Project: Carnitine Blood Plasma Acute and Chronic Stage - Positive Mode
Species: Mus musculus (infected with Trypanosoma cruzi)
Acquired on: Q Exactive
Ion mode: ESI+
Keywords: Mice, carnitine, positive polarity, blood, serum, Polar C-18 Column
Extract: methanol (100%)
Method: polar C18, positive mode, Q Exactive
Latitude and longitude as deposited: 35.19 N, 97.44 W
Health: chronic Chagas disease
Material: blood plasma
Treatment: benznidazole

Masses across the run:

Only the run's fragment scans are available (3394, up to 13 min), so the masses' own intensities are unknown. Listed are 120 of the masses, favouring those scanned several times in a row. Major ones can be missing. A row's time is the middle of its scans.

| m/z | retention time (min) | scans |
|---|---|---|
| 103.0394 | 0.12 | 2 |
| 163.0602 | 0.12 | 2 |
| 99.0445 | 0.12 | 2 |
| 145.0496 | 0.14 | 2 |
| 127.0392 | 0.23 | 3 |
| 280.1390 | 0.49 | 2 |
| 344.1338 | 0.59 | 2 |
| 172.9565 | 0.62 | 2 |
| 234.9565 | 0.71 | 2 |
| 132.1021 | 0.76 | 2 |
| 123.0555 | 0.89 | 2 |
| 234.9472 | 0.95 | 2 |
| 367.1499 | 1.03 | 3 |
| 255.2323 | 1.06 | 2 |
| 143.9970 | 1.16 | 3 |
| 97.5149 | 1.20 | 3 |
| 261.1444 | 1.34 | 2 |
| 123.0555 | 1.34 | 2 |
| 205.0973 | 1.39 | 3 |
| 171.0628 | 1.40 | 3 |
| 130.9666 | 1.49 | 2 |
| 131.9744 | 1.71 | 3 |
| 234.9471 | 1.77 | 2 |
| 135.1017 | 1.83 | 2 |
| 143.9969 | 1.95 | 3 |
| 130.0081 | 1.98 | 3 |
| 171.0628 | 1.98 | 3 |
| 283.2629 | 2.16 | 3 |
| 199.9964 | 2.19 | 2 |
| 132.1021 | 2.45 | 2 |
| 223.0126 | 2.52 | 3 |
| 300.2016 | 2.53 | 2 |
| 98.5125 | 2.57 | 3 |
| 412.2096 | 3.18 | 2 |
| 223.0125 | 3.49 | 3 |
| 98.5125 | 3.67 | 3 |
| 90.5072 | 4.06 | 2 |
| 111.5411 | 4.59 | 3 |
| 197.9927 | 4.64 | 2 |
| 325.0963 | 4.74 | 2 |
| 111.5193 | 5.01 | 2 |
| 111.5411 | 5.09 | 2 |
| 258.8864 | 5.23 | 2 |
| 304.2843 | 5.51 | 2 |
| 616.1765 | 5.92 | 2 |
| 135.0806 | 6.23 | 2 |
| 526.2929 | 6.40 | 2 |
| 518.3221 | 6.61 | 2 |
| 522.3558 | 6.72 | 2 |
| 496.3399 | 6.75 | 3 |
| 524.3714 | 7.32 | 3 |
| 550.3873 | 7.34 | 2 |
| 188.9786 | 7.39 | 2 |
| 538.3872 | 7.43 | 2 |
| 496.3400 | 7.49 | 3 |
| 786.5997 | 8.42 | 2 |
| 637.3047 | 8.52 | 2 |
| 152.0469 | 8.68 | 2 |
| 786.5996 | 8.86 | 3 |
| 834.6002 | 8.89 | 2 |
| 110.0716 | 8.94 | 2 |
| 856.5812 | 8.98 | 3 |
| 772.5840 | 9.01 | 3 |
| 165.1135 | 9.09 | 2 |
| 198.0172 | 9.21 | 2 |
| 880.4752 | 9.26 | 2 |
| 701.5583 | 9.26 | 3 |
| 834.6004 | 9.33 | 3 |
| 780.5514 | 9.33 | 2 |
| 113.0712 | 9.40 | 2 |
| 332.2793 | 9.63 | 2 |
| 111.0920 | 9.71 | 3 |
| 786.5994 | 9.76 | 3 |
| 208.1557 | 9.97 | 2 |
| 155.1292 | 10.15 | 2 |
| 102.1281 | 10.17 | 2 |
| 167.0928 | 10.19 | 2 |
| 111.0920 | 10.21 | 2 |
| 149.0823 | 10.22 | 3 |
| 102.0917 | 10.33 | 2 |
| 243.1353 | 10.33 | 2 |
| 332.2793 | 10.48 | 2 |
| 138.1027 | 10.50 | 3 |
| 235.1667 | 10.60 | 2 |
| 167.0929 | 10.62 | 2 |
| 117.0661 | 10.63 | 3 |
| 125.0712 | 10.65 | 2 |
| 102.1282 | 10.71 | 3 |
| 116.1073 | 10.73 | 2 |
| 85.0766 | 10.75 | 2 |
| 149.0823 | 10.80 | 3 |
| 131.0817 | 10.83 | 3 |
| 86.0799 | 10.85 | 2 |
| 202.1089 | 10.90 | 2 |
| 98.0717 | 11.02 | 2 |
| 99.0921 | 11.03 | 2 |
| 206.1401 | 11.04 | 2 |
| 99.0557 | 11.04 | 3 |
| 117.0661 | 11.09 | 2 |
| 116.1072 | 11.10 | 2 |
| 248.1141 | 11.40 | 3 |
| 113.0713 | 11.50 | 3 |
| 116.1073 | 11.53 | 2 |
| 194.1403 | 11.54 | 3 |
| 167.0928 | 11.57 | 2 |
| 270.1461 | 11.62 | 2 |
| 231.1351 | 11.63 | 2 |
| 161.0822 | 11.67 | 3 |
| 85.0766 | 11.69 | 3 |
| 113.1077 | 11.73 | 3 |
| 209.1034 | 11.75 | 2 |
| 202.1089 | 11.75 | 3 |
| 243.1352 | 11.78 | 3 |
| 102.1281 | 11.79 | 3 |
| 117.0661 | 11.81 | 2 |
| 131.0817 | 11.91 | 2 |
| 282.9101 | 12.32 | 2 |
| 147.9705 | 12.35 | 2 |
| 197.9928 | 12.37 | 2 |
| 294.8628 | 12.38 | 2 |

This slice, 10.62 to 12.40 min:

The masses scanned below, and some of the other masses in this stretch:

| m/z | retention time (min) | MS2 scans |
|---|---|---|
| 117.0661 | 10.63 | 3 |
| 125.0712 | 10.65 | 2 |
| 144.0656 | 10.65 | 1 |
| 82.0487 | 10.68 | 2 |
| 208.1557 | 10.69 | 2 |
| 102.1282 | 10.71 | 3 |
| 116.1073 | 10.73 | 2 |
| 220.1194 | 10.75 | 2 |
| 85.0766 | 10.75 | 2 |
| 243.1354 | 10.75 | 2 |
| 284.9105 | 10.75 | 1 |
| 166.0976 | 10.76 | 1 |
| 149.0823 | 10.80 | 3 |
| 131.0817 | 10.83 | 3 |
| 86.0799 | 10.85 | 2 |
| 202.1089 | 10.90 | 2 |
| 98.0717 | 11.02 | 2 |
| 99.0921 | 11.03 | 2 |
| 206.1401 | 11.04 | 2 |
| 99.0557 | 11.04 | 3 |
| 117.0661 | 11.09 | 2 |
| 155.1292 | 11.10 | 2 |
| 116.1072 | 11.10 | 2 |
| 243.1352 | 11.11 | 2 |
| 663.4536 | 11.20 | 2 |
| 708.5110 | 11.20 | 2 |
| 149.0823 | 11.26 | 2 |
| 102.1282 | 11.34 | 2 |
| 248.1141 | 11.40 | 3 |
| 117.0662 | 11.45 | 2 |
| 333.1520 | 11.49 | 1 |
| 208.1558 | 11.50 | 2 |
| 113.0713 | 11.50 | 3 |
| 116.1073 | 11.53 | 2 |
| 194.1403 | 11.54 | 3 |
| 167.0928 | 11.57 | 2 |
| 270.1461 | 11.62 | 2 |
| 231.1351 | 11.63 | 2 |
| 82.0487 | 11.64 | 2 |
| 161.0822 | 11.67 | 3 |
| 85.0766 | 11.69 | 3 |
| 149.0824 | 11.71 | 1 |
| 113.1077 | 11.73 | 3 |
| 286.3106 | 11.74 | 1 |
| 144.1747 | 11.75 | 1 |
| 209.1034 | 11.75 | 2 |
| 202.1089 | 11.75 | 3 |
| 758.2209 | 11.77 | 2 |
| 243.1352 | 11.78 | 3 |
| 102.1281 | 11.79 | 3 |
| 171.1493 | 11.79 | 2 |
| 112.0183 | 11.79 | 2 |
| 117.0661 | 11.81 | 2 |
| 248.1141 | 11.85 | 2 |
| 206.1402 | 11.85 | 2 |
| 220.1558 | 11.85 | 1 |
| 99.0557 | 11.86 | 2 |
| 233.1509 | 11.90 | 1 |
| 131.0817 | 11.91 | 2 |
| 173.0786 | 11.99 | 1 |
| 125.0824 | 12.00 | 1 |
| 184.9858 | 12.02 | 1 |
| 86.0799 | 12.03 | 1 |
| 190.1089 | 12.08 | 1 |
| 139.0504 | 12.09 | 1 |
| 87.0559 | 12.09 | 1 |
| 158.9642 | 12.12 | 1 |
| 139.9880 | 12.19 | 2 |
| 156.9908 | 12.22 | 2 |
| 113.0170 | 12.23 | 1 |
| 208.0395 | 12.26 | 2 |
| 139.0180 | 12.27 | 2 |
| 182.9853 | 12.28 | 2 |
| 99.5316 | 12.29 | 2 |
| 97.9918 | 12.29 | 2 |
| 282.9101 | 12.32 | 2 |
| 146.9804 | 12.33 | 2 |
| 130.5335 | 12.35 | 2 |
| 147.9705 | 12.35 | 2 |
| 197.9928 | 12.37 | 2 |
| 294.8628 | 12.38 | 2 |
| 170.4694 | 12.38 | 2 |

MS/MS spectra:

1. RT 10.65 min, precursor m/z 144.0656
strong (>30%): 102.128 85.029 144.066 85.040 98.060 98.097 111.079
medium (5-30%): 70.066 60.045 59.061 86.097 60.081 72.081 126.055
Best ion formula, uncertain: C6H10NO3+.

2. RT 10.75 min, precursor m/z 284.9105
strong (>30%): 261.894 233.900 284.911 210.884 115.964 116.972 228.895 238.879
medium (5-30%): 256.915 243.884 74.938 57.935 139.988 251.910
Likely inorganic or metal-containing ion. (p = 0.80)

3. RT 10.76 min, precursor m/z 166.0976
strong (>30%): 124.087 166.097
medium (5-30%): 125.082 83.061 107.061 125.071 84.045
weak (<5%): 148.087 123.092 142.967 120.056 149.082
Likely formula C8H11N3O ([M+H]+, ion C8H12N3O+). (p = 0.87).
Structure candidates for C8H11N3O [M+H]+, most likely first:
0.09 N-(2,5-dimethylpyrimidin-4-yl)acetamide, CC(=O)Nc1nc(C)ncc1C (in silico)
0.04 CC(=O)Nc1cnc(C)nc1C (in silico)
0.04 CC(=O)Nc1nc(C)cnc1C (in silico)
0.83 not listed

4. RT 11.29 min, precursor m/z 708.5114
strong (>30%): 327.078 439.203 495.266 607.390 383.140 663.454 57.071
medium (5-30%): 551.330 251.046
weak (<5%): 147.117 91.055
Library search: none. No formula scored well. Losses from the precursor: C2H7N to 663.454. Fragments with one fitting formula: 57.071 C4H9+.

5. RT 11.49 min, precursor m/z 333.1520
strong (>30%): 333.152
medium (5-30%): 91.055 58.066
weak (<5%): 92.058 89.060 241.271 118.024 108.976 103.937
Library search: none. No formula scored well. Fragments with one fitting formula: 91.055 C7H7+, 89.060 C4H9O2+, 58.066 C3H8N+.

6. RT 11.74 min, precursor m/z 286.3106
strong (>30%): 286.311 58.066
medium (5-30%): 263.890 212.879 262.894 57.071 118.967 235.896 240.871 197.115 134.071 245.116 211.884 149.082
Best ion formula, uncertain: C18H40NO+.

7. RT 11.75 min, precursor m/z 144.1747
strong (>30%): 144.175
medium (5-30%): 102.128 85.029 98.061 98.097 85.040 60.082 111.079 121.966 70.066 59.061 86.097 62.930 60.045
Tentatively Tripropylamine, CCCN(CCC)CCC (C9H21N, [M+H]+).

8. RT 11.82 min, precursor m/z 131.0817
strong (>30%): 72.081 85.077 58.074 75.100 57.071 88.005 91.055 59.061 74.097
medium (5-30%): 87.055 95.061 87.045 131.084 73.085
Likely formula C5H10N2O2 ([M+H]+, ion C5H11N2O2+). (p = 0.82)

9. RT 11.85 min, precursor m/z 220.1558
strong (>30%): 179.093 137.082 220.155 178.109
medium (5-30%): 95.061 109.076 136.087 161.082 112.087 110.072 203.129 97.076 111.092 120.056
Best ion formula, uncertain: C11H18N5+. (p = 0.52)

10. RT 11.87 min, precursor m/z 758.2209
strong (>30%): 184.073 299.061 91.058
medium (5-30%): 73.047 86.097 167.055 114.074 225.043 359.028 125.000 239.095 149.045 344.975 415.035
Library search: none. No formula scored well. Fragments with one fitting formula: 86.097 C5H12N+.

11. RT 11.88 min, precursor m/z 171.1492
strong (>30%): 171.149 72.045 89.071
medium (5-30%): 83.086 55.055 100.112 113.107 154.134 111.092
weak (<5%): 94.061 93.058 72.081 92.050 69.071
Likely formula C9H18N2O ([M+H]+, ion C9H19N2O+). (p = 0.89).
Structure candidates for C9H18N2O [M+H]+, most likely first:
0.27 3-Cyclohexyl-1,1-dimethylurea, CN(C)C(=O)NC1CCCCC1
0.73 not listed

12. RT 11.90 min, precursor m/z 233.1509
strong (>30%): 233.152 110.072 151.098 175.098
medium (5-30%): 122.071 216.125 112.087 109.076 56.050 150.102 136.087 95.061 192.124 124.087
Ion formula C11H17N6+; adduct and structure open. This scan alone may not settle the call. (p = 0.91)

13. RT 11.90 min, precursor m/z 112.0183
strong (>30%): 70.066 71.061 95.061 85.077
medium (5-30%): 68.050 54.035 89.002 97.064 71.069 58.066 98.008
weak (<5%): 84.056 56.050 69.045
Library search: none. No formula scored well.

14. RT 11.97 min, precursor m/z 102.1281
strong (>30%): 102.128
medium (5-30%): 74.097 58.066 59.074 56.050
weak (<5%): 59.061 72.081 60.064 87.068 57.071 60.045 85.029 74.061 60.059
Tentatively Triethylamine, CCN(CC)CC (C6H15N, [M+H]+). (p = 0.58). Likely class: Organonitrogen compounds.
Structure candidates for C6H15N [M+H]+, most likely first:
0.58 Triethylamine, CCN(CC)CC
0.04 N,N-dimethylbutylamine, CCCCN(C)C
0.03 hexylamine, CCCCCCN
0.35 not listed

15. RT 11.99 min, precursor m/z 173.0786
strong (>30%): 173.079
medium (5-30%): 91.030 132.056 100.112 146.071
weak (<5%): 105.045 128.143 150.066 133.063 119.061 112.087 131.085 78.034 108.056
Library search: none. No formula scored well. Fragments with one fitting formula: 119.061 C7H7N2+, 112.087 C5H10N3+, 105.045 C6H5N2+, 91.030 C5H3N2+.

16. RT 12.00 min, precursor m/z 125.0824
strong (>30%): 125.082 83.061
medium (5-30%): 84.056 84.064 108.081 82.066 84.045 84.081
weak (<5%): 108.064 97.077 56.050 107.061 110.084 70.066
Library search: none. Ranked ion formulas (unconfirmed): C5H9N4+, score 0.55. The first would be C5H8N4 as [M+H]+. Fragments with one fitting formula: 83.061 C4H7N2+, 82.066 C5H8N+.

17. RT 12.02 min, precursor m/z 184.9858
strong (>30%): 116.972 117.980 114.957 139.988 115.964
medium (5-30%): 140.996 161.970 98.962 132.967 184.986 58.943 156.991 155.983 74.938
Likely inorganic or metal-containing ion. (p = 0.80)

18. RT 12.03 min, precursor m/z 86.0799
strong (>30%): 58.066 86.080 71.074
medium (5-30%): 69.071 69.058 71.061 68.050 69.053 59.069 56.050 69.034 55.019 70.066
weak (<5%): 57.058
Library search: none. No formula scored well. Losses from the precursor: NH3 to 69.053.

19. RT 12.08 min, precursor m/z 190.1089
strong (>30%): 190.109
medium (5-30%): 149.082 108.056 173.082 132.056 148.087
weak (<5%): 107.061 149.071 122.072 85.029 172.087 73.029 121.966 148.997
Ion formula C9H12N5+; adduct and structure open. (p = 1.00)

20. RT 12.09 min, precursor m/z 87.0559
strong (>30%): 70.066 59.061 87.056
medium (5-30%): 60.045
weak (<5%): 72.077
Likely formula C3H6N2O ([M+H]+, ion C3H7N2O+).

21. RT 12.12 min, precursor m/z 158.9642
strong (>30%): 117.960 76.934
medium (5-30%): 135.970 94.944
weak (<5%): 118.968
Likely salt cluster ion. (p = 0.80)

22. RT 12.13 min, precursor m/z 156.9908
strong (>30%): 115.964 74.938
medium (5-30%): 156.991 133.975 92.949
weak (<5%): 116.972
Likely inorganic or metal-containing ion. (p = 0.80)

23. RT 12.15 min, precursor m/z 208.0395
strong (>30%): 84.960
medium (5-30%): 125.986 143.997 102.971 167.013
Likely calcium adduct ion: CaC7H10N3O2+. (p = 0.80)

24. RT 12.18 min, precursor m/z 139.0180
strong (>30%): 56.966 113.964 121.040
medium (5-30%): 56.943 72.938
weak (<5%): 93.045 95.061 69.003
Likely calcium adduct ion: CaC4H7N2O+. (p = 0.92)

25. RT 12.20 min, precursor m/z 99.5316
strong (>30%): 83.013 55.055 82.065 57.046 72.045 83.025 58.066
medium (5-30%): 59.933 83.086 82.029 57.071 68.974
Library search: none. No formula scored well.

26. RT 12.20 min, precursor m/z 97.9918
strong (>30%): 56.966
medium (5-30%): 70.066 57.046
Likely inorganic or metal-containing ion. This scan alone may not settle the call. (p = 0.78)

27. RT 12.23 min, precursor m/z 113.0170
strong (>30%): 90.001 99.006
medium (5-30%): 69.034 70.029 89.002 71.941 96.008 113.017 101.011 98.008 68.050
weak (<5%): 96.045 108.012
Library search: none. No formula scored well.

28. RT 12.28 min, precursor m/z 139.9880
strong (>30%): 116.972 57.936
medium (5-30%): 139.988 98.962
Likely inorganic or metal-containing ion. (p = 0.80)

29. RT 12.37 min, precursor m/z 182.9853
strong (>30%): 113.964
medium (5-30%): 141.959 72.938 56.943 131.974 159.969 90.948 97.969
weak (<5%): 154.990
Likely inorganic or metal-containing ion. (p = 0.80)

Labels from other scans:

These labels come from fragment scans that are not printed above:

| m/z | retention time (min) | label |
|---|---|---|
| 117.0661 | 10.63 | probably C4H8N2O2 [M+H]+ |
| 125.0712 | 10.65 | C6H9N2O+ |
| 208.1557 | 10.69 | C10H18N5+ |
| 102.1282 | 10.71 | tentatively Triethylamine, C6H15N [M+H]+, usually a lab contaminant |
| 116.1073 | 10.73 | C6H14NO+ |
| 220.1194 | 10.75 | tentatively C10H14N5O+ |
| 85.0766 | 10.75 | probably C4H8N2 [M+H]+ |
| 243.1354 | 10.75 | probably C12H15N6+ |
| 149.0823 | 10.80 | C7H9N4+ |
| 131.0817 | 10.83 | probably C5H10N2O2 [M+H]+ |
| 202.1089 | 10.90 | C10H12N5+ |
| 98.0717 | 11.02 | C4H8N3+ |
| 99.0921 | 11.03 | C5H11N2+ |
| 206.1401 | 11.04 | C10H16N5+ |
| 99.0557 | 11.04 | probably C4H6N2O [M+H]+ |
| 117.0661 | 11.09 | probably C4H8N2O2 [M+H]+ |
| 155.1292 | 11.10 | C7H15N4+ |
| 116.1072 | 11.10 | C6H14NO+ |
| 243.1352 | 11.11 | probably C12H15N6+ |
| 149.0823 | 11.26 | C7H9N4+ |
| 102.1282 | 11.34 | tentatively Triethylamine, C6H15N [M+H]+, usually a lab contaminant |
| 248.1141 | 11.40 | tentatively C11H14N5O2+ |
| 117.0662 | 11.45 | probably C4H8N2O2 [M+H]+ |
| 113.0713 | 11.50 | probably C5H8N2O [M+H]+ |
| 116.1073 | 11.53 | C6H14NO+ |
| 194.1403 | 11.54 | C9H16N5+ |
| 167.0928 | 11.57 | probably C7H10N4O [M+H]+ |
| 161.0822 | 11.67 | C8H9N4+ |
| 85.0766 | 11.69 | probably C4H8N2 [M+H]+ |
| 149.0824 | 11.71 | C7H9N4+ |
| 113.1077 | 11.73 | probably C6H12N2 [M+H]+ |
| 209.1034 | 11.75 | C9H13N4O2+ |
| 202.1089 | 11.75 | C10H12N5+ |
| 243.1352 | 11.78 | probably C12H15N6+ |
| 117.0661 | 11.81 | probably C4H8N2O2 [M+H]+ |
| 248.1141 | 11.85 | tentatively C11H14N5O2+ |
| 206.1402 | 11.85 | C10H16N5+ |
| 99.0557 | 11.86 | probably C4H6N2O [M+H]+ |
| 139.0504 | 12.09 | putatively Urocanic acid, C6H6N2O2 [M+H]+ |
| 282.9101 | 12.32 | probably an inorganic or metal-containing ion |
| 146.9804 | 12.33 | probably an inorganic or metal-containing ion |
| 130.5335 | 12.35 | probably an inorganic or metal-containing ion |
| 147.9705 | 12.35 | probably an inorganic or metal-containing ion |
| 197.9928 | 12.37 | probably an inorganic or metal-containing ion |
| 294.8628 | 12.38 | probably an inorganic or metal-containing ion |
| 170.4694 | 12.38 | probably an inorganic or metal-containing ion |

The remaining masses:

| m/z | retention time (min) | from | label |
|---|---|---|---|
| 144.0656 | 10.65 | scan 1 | tentatively C6H10NO3+ |
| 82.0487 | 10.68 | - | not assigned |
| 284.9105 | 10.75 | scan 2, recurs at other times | probably an inorganic or metal-containing ion (perhaps background, or a peak's tail) |
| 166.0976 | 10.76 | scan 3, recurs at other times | probably C8H11N3O [M+H]+ (perhaps background, or a peak's tail) |
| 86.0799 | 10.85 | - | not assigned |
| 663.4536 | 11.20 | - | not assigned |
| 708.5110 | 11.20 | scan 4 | not assigned |
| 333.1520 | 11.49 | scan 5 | not assigned |
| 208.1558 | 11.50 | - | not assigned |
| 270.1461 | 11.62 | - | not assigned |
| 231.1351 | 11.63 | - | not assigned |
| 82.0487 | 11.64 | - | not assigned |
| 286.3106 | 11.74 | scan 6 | tentatively C18H40NO+ |
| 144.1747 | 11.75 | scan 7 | tentatively Tripropylamine, C9H21N [M+H]+, usually a lab contaminant |
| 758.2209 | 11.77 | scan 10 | not assigned |
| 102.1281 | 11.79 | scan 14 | tentatively Triethylamine, C6H15N [M+H]+, usually a lab contaminant |
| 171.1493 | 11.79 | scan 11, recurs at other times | probably C9H18N2O [M+H]+ (perhaps background, or a peak's tail) |
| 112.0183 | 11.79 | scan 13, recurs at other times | not assigned (perhaps background, or a peak's tail) |
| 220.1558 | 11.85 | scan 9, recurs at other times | tentatively C11H18N5+ (perhaps background, or a peak's tail) |
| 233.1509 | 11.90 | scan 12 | probably C11H17N6+ |
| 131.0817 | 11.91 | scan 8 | probably C5H10N2O2 [M+H]+ |
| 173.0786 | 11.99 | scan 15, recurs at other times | not assigned (perhaps background, or a peak's tail) |
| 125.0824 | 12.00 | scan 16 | not assigned |
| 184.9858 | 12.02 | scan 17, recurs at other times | probably an inorganic or metal-containing ion (perhaps background, or a peak's tail) |
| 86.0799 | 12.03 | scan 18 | not assigned |
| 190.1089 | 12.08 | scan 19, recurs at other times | C9H12N5+ (perhaps background, or a peak's tail) |
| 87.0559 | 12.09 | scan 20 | probably C3H6N2O [M+H]+ |
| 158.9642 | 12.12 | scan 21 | probably a salt cluster ion |
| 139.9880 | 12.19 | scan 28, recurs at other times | probably an inorganic or metal-containing ion (perhaps background, or a peak's tail) |
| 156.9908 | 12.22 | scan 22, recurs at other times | probably an inorganic or metal-containing ion (perhaps background, or a peak's tail) |
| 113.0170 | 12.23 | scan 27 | not assigned |
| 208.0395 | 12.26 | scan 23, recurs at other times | probably a calcium adduct ion (perhaps background, or a peak's tail) |
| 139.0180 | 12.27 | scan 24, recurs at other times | probably a calcium adduct ion (perhaps background, or a peak's tail) |
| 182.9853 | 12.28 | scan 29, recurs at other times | probably an inorganic or metal-containing ion (perhaps background, or a peak's tail) |
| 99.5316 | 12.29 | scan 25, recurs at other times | not assigned (perhaps background, or a peak's tail) |
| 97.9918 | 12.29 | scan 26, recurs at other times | probably an inorganic or metal-containing ion (perhaps background, or a peak's tail) |